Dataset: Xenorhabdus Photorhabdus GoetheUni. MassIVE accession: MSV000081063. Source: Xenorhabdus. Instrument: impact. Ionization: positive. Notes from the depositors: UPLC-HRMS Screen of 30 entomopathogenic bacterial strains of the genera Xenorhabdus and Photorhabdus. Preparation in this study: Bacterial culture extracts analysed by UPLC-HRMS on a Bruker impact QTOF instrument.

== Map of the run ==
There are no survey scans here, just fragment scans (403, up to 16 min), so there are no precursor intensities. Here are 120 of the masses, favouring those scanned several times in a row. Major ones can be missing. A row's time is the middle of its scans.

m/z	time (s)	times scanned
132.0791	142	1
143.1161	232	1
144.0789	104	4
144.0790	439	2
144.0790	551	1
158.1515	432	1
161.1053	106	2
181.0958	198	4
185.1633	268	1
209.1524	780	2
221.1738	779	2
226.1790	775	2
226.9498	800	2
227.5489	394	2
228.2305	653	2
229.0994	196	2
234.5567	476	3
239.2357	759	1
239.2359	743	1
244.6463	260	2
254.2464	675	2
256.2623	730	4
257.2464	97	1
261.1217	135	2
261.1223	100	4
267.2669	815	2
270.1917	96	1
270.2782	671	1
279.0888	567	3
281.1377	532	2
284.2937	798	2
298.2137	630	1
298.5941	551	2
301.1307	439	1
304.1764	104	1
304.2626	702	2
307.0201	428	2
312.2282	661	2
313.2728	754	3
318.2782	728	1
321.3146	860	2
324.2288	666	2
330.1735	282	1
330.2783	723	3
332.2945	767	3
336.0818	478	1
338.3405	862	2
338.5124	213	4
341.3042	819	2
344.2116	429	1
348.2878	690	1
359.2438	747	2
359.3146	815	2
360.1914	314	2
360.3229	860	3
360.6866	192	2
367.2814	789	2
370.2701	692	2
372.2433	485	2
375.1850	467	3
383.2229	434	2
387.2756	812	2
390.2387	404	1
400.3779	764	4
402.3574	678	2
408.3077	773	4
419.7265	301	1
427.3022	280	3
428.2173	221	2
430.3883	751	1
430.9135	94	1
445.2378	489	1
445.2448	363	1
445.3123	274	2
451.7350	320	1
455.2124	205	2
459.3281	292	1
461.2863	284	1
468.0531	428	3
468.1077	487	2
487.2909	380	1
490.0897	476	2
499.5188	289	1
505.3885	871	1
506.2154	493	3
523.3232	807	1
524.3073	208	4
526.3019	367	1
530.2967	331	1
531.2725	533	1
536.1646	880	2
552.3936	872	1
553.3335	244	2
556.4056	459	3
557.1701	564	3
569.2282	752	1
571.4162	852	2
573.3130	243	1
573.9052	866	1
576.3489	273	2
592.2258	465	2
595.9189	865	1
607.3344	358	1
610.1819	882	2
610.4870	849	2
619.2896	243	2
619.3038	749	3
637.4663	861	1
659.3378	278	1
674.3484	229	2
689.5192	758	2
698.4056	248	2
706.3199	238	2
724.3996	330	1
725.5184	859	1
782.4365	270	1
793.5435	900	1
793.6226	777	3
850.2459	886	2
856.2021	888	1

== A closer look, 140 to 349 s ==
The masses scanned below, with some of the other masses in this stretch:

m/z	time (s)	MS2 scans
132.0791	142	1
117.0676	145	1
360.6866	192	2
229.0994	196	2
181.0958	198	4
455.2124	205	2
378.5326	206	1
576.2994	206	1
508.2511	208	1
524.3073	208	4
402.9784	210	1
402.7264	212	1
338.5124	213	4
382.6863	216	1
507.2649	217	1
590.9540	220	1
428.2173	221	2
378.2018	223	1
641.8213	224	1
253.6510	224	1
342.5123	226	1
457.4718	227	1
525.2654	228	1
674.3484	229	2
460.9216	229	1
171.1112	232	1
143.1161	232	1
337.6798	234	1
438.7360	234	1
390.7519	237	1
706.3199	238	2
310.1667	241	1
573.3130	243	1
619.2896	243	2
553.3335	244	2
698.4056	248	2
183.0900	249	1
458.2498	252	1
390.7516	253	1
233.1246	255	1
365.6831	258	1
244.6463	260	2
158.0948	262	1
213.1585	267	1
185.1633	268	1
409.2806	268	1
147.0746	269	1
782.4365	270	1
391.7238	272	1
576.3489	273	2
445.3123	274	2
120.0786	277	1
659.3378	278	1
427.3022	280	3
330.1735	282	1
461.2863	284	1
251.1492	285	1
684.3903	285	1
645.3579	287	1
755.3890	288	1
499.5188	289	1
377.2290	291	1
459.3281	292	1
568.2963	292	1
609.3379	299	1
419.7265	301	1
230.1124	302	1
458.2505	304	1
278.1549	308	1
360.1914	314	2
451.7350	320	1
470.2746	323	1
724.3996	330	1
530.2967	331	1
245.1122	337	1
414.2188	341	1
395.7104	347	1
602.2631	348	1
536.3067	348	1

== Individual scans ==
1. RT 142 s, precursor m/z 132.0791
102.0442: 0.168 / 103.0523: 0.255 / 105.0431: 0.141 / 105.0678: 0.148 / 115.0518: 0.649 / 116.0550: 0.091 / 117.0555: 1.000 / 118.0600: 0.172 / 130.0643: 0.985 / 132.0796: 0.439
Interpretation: The ion is C9H10N+.
Peak formulas, by exact mass: 103.0523 C8H7+ loss of CH3N | 105.0678 C8H9+ loss of HCN | 115.0518 C9H7+ loss of NH3 | 132.0796 C9H10N+ (precursor)

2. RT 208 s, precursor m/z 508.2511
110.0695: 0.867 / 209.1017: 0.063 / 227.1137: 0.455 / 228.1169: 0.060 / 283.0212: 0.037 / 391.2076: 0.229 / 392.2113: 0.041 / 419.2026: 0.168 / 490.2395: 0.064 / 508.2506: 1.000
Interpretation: Ion C22H34N7O7+, likely [M+H]+ of C22H33N7O7; structure open. Likely class: Polypeptides.
Peak formulas, by exact mass: 110.0695 C5H8N3+ | 209.1017 C9H13N4O2+ | 490.2395 C22H32N7O6+ loss of H2O | 508.2506 C22H34N7O7+ (precursor)
Ranked candidates for C22H33N7O7 [M+H]+: 0.21 CCC(C)C(NC(=O)CNC(=O)C1CCC(=O)N1)C(=O)NC(Cc1cnc[nH]1)C(=O)NC(C)C(=O)O (in silico) | 0.79 other

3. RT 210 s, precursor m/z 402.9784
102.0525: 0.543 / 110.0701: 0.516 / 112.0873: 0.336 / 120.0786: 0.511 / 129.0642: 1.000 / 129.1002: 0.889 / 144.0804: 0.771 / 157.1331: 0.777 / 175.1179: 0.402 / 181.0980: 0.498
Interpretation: Low-mass fragments fit 157.1331 C8H17N2O+, 144.0804 C10H10N+, 102.0525 C4H8NO2+.

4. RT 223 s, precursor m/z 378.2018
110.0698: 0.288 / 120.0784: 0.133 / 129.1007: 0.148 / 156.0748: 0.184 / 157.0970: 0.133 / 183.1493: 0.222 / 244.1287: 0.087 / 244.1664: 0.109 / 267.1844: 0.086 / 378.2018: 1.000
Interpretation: No confident match or formula.

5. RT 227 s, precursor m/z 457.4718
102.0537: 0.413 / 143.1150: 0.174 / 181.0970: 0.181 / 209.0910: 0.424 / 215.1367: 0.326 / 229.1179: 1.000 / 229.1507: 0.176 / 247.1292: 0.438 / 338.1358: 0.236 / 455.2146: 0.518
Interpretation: Low-mass fragments fit 102.0537 C4H8NO2+.

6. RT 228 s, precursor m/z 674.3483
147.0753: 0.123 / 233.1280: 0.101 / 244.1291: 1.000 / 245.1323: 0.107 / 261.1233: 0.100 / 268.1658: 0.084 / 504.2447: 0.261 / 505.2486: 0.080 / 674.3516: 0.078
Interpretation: Ion C32H48N7O9+, likely [M+H]+ of C32H47N7O9; structure open.
Peak formulas, by exact mass: 147.0753 C5H11N2O3+ | 233.1280 C13H17N2O2+ | 268.1658 C18H22NO+ | 674.3516 C32H48N7O9+ (precursor)
Ranked candidates for C32H47N7O9 [M+H]+: 0.45 CC(N)C(=O)NC(C(=O)N1CCCC1C(=O)NC(Cc1ccc(O)cc1)C(=O)N1CCCC1C(=O)NC(CCC(N)=O)C(=O)O)C(C)C | 0.55 other

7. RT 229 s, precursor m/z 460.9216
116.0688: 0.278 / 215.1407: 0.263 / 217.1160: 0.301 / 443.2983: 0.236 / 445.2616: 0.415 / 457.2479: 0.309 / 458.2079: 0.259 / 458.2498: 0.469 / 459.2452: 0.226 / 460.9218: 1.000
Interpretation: Low-mass fragments fit 116.0688 C5H10NO2+.

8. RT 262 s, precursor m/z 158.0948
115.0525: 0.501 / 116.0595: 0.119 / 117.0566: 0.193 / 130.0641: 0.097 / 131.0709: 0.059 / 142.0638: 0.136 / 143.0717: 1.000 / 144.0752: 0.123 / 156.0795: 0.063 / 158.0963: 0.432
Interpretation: Ion C11H12N+, likely [M+H]+ of C11H11N; structure open.
Peak formulas, by exact mass: 115.0525 C9H7+ loss of C2H5N | 130.0641 C9H8N+ loss of C2H4 | 142.0638 C10H8N+ loss of CH4 | 158.0963 C11H12N+ (precursor)

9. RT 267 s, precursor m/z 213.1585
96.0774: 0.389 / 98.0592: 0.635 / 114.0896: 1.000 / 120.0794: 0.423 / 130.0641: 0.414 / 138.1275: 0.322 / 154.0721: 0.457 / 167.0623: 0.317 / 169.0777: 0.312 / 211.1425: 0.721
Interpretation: Ion formula probably C11H21N2O2+. A better scan would help confirm this. Much of the strong signal is not assigned to this ion.

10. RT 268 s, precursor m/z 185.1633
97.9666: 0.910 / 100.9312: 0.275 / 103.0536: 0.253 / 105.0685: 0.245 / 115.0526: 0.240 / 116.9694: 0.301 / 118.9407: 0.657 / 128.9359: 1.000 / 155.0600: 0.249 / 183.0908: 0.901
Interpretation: Ion formula probably C10H21N2O+. A better scan would help confirm this. Much of the strong signal is not assigned to this ion.

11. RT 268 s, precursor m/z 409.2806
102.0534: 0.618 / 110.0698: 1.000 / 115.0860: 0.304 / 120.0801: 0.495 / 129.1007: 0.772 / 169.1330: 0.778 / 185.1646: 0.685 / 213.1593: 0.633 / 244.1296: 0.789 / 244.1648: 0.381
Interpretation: Low-mass fragments fit 169.1330 C9H17N2O+, 120.0801 C8H10N+, 115.0860 C5H11N2O+, 102.0534 C4H8NO2+. Possible markers: 120.0801 (phenylalanine immonium).

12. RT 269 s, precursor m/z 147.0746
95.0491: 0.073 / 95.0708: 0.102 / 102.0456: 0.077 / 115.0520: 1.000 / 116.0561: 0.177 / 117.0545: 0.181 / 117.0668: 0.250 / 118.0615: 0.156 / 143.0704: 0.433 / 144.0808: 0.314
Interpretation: No confident match or formula.

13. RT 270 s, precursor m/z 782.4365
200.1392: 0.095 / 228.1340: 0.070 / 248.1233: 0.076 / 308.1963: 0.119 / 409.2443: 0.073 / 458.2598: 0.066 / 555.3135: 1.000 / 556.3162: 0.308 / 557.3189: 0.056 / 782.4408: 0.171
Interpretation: [M+H]+ of C35H59N9O11; a weak lead is CCC(C)C(NC(=O)C(N)CC(N)=O)C(=O)N1CCCC1C(=O)N1CCCC1C(=O)NC(CC(C)C)C(=O)NC(C(=O)NC(CCC(N)=O)C(=O)O)C(C)O or something close to it.
Ranked candidates for C35H59N9O11 [M+H]+: 0.26 CCC(C)C(NC(=O)C(N)CC(N)=O)C(=O)N1CCCC1C(=O)N1CCCC1C(=O)NC(CC(C)C)C(=O)NC(C(=O)NC(CCC(N)=O)C(=O)O)C(C)O | 0.74 other

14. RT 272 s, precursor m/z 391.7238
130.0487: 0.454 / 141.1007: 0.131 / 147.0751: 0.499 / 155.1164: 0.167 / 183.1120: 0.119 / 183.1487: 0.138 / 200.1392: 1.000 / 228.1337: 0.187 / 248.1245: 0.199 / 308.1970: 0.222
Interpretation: Low-mass fragments fit 130.0487 C5H8NO3+.

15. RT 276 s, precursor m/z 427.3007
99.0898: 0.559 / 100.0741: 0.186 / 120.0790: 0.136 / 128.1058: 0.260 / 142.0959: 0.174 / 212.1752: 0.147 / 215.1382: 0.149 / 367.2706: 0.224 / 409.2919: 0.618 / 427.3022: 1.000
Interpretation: The ion is C20H39N6O4+.
Peak formulas, by exact mass: 99.0898 C5H11N2+ | 100.0741 C5H10NO+ | 120.0790 C8H10N+ | 128.1058 C7H14NO+ | 142.0959 C6H12N3O+ | 215.1382 C10H19N2O3+ | 427.3022 C20H39N6O4+ (precursor)

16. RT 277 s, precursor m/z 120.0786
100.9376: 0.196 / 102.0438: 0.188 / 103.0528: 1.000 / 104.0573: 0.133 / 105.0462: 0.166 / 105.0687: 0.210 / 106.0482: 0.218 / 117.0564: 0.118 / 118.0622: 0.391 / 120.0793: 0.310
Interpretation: Low-mass fragments fit 105.0687 C8H9+.

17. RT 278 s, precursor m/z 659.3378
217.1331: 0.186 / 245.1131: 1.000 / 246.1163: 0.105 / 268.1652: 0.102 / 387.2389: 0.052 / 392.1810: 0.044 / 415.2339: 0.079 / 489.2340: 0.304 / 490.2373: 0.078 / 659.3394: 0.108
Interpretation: Likely CC(NC(=O)C(N)C(C)C)C(=O)N1CCCC1C(=O)NC(Cc1ccccc1)C(=O)N1CCCC1C(=O)NC(CCC(=O)O)C(=O)O or a close isomer (C32H46N6O9, [M+H]+).
Peak formulas, by exact mass: 217.1331 C13H17N2O+ | 489.2340 C29H33N2O5+ | 659.3394 C32H47N6O9+ (precursor)

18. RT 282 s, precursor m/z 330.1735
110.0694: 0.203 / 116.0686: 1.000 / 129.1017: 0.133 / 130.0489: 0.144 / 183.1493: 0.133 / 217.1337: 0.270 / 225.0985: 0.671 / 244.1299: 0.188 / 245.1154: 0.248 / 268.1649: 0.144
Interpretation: Low-mass fragments fit 130.0489 C5H8NO3+, 116.0686 C5H10NO2+.

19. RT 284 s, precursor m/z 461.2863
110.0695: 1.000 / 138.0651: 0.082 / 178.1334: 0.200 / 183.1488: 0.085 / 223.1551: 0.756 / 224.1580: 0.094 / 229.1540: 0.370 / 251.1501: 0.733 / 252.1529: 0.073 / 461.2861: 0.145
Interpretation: Ion formula probably C23H37N6O4+.
Peak formulas, by exact mass: 110.0695 C5H8N3+ | 138.0651 C6H8N3O+ | 183.1488 C10H19N2O+ | 229.1540 C11H21N2O3+ | 251.1501 C17H19N2+ | 461.2861 C23H37N6O4+ (precursor)

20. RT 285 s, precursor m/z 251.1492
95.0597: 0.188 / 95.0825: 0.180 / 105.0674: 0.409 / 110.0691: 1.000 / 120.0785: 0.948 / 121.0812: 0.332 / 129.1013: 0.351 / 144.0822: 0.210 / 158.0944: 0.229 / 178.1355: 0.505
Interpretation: Low-mass fragments fit 95.0597 C5H7N2+.

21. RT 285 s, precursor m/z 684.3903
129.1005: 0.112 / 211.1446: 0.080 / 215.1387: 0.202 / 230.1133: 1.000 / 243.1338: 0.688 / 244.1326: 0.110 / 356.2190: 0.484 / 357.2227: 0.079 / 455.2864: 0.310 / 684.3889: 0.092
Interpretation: Ion C31H54N7O10+, likely [M+H]+ of C31H53N7O10; structure open. Likely class: Carboxylic acids and derivatives.
Peak formulas, by exact mass: 129.1005 C6H13N2O+ | 211.1446 C16H19+ | 455.2864 C27H39N2O4+ | 684.3889 C31H54N7O10+ (precursor)

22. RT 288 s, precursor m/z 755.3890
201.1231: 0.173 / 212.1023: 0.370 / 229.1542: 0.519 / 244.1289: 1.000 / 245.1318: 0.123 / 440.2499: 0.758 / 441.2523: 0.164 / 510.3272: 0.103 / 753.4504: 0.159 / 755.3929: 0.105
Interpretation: Ion C33H55N8O12+, likely [M+H]+ of C33H54N8O12; structure open. A better scan would help confirm this.
Peak formulas, by exact mass: 201.1231 C9H17N2O3+ | 440.2499 C25H34N3O4+ | 755.3929 C33H55N8O12+ (precursor)

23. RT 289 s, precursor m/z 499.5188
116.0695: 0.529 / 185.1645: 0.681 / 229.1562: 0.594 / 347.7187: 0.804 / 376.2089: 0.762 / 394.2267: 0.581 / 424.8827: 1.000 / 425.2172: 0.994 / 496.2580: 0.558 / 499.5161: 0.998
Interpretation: Low-mass fragments fit 116.0695 C5H10NO2+.

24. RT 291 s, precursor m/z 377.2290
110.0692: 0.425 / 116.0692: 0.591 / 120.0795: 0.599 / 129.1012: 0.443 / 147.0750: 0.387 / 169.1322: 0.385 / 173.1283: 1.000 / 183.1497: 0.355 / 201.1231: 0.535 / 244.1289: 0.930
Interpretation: Low-mass fragments fit 120.0795 C8H10N+, 116.0692 C5H10NO2+. Possible markers: 120.0795 (phenylalanine immonium).

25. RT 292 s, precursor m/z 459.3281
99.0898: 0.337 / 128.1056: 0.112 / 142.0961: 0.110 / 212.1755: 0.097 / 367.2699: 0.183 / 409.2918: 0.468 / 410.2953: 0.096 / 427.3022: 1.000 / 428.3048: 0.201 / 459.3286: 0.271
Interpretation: Low-mass fragments fit 99.0898 C5H11N2+.

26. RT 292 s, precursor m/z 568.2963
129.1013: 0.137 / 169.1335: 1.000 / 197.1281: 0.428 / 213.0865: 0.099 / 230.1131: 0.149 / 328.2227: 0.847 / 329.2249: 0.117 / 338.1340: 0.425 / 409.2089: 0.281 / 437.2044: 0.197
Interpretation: Ion C26H42N5O9+, likely [M+H]+ of C26H41N5O9; structure open.
Peak formulas, by exact mass: 129.1013 C6H13N2O+ | 197.1281 C10H17N2O2+ | 213.0865 C9H13N2O4+ | 328.2227 C21H30NO2+ | 338.1340 C15H20N3O6+ | 409.2089 C24H29N2O4+ | 437.2044 C25H29N2O5+

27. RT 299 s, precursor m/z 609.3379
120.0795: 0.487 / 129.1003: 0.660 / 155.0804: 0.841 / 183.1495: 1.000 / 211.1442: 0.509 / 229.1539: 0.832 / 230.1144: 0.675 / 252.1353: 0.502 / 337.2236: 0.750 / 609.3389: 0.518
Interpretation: Low-mass fragments fit 120.0795 C8H10N+. Possible markers: 120.0795 (phenylalanine immonium).

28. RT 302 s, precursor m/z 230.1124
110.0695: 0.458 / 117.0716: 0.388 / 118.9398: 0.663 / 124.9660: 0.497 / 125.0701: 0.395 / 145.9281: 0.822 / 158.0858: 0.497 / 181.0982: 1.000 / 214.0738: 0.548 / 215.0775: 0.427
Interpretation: Not annotated.

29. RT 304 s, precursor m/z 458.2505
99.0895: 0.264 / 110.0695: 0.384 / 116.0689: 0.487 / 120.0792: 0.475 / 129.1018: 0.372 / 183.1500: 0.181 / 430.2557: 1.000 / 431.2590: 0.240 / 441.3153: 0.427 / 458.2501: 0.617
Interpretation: Ion formula probably C22H32N7O4+. A better scan would help confirm this.
Peak formulas, by exact mass: 99.0895 C5H11N2+ | 110.0695 C5H8N3+ | 116.0689 C5H10NO2+ | 120.0792 C8H10N+ | 129.1018 C6H13N2O+ | 458.2501 C22H32N7O4+ (precursor)

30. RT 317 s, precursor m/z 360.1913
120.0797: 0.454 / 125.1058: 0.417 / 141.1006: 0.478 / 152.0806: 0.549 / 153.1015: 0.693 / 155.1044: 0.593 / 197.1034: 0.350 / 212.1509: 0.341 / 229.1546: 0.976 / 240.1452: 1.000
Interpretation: Ion formula probably C19H26N3O4+. A better scan would help confirm this.
Peak formulas, by exact mass: 120.0797 C8H10N+ | 125.1058 C7H13N2+ | 141.1006 C7H13N2O+ | 152.0806 C7H10N3O+ | 153.1015 C8H13N2O+ | 155.1044 C9H15O2+ | 240.1452 C15H18N3+ loss of C4H8O4
Ranked candidates for C19H25N3O4 [M+H]+: 0.27 Pro-Pro-Phe, O=C(O)C(Cc1ccccc1)NC(=O)C1CCCN1C(=O)C1CCCN1 | 0.04 Phe-Pro-Pro, NC(Cc1ccccc1)C(=O)N1CCCC1C(=O)N1CCCC1C(=O)O | 0.69 other

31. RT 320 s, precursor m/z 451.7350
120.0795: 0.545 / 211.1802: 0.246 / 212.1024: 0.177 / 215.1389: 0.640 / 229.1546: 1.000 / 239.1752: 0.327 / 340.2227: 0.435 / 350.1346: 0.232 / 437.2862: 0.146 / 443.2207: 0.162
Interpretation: Low-mass fragments fit 120.0795 C8H10N+. Possible markers: 120.0795 (phenylalanine immonium).

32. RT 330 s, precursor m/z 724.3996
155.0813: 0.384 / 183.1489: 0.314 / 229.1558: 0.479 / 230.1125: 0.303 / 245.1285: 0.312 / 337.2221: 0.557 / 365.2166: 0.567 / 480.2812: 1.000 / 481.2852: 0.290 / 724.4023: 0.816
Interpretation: Ion C37H54N7O8+, likely [M+H]+ of C37H53N7O8; structure open.
Peak formulas, by exact mass: 155.0813 C7H11N2O2+ | 183.1489 C10H19N2O+ | 229.1558 C16H21O+ | 245.1285 C19H17+ | 724.4023 C37H54N7O8+ (precursor)
Ranked candidates for C37H53N7O8 [M+H]+: 0.15 CCC(C)C(NC(=O)C1CCCN1C(=O)CNC(=O)C1CCCN1C(=O)C(Cc1ccccc1)NC(=O)C1CCCN1)C(=O)N1CCCC1C(=O)O (in silico) | 0.03 CC(C)CC(NC(=O)C1CCCN1C(=O)CNC(=O)C1CCCN1C(=O)C(Cc1ccccc1)NC(=O)C1CCCN1)C(=O)N1CCCC1C(=O)O (in silico) | 0.82 other

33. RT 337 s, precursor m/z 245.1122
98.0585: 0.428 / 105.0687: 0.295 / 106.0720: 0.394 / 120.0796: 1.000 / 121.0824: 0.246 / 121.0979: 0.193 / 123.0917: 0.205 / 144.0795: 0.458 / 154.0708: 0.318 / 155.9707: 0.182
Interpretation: Ion formula probably C10H17N2O5+. The call may need more than this one scan.
Peak formulas, by exact mass: 98.0585 C5H8NO+ loss of C5H9NO4 | 105.0687 C8H9+ loss of C2H8N2O5 | 120.0796 C8H10N+ loss of C2H7NO5 | 123.0917 C7H11N2+ loss of C3H6O5 | 154.0708 C4H12NO5+ loss of C6H5N

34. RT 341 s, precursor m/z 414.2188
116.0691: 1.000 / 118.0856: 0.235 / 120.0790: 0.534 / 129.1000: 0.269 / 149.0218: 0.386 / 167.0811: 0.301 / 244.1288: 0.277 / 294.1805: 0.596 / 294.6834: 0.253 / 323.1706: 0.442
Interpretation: Low-mass fragments fit 118.0856 C5H12NO2+, 116.0691 C5H10NO2+. Formula candidates: C23H32N3O2S+, score 0.17.

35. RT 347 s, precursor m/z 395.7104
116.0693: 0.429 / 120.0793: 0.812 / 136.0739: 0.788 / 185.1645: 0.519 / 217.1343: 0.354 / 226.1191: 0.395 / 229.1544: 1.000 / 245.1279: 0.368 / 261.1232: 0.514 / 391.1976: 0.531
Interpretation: Low-mass fragments fit 116.0693 C5H10NO2+.

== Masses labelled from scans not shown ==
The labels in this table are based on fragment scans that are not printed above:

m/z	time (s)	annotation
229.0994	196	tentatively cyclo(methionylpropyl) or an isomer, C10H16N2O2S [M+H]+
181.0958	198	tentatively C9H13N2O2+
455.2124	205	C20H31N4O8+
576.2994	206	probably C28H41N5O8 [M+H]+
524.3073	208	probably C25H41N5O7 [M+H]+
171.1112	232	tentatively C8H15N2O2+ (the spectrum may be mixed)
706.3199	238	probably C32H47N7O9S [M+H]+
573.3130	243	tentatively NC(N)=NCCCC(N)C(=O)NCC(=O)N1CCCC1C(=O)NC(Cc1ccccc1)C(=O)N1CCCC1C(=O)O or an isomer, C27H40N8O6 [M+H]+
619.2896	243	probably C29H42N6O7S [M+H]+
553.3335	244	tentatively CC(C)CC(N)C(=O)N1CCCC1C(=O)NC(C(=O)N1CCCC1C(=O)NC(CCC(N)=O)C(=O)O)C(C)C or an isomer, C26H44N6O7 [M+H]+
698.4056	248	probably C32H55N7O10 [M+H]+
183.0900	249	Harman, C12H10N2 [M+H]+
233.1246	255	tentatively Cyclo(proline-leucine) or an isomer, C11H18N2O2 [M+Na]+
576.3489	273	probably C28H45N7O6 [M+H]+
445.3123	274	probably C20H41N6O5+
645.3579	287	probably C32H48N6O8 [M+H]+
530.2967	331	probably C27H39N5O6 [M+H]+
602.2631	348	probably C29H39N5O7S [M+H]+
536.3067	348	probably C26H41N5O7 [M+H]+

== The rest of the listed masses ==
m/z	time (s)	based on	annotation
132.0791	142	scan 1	C9H10N+
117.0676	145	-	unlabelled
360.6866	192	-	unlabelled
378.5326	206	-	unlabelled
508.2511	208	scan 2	probably C22H33N7O7 [M+H]+
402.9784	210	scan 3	unlabelled
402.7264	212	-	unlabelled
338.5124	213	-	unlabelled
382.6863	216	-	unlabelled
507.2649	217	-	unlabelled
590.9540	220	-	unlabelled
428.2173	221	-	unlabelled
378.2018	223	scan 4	unlabelled
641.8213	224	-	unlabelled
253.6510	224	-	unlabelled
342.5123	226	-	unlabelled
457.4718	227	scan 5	unlabelled
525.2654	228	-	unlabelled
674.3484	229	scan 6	probably C32H47N7O9 [M+H]+
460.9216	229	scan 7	unlabelled
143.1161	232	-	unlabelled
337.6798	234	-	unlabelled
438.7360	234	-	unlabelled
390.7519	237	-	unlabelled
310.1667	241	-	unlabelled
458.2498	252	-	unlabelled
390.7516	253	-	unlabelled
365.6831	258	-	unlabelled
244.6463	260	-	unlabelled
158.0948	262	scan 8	probably C11H11N [M+H]+
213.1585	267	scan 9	tentatively C11H21N2O2+ (the spectrum may be mixed)
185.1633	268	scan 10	tentatively C10H21N2O+ (the spectrum may be mixed)
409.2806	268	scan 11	unlabelled
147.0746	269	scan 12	unlabelled
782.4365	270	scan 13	tentatively CCC(C)C(NC(=O)C(N)CC(N)=O)C(=O)N1CCCC1C(=O)N1CCCC1C(=O)NC(CC(C)C)C(=O)NC(C(=O)NC(CCC(N)=O)C(=O)O)C(C)O or an isomer, C35H59N9O11 [M+H]+
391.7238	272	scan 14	unlabelled
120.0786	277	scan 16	unlabelled
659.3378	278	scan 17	likely CC(NC(=O)C(N)C(C)C)C(=O)N1CCCC1C(=O)NC(Cc1ccccc1)C(=O)N1CCCC1C(=O)NC(CCC(=O)O)C(=O)O or an isomer, C32H46N6O9 [M+H]+
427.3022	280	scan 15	C20H39N6O4+
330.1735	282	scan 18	unlabelled
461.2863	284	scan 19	tentatively C23H37N6O4+
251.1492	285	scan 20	unlabelled
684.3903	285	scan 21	probably C31H53N7O10 [M+H]+
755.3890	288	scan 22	probably C33H54N8O12 [M+H]+
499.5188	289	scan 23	unlabelled
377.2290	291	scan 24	unlabelled
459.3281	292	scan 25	unlabelled
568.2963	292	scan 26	probably C26H41N5O9 [M+H]+
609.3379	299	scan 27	unlabelled
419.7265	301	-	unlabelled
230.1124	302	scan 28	unlabelled
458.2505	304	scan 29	tentatively C22H32N7O4+
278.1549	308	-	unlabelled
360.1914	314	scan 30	tentatively C19H26N3O4+
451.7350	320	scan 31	unlabelled
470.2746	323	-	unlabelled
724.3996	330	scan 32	probably C37H53N7O8 [M+H]+
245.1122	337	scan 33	tentatively C10H17N2O5+
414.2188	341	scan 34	unlabelled
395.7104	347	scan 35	unlabelled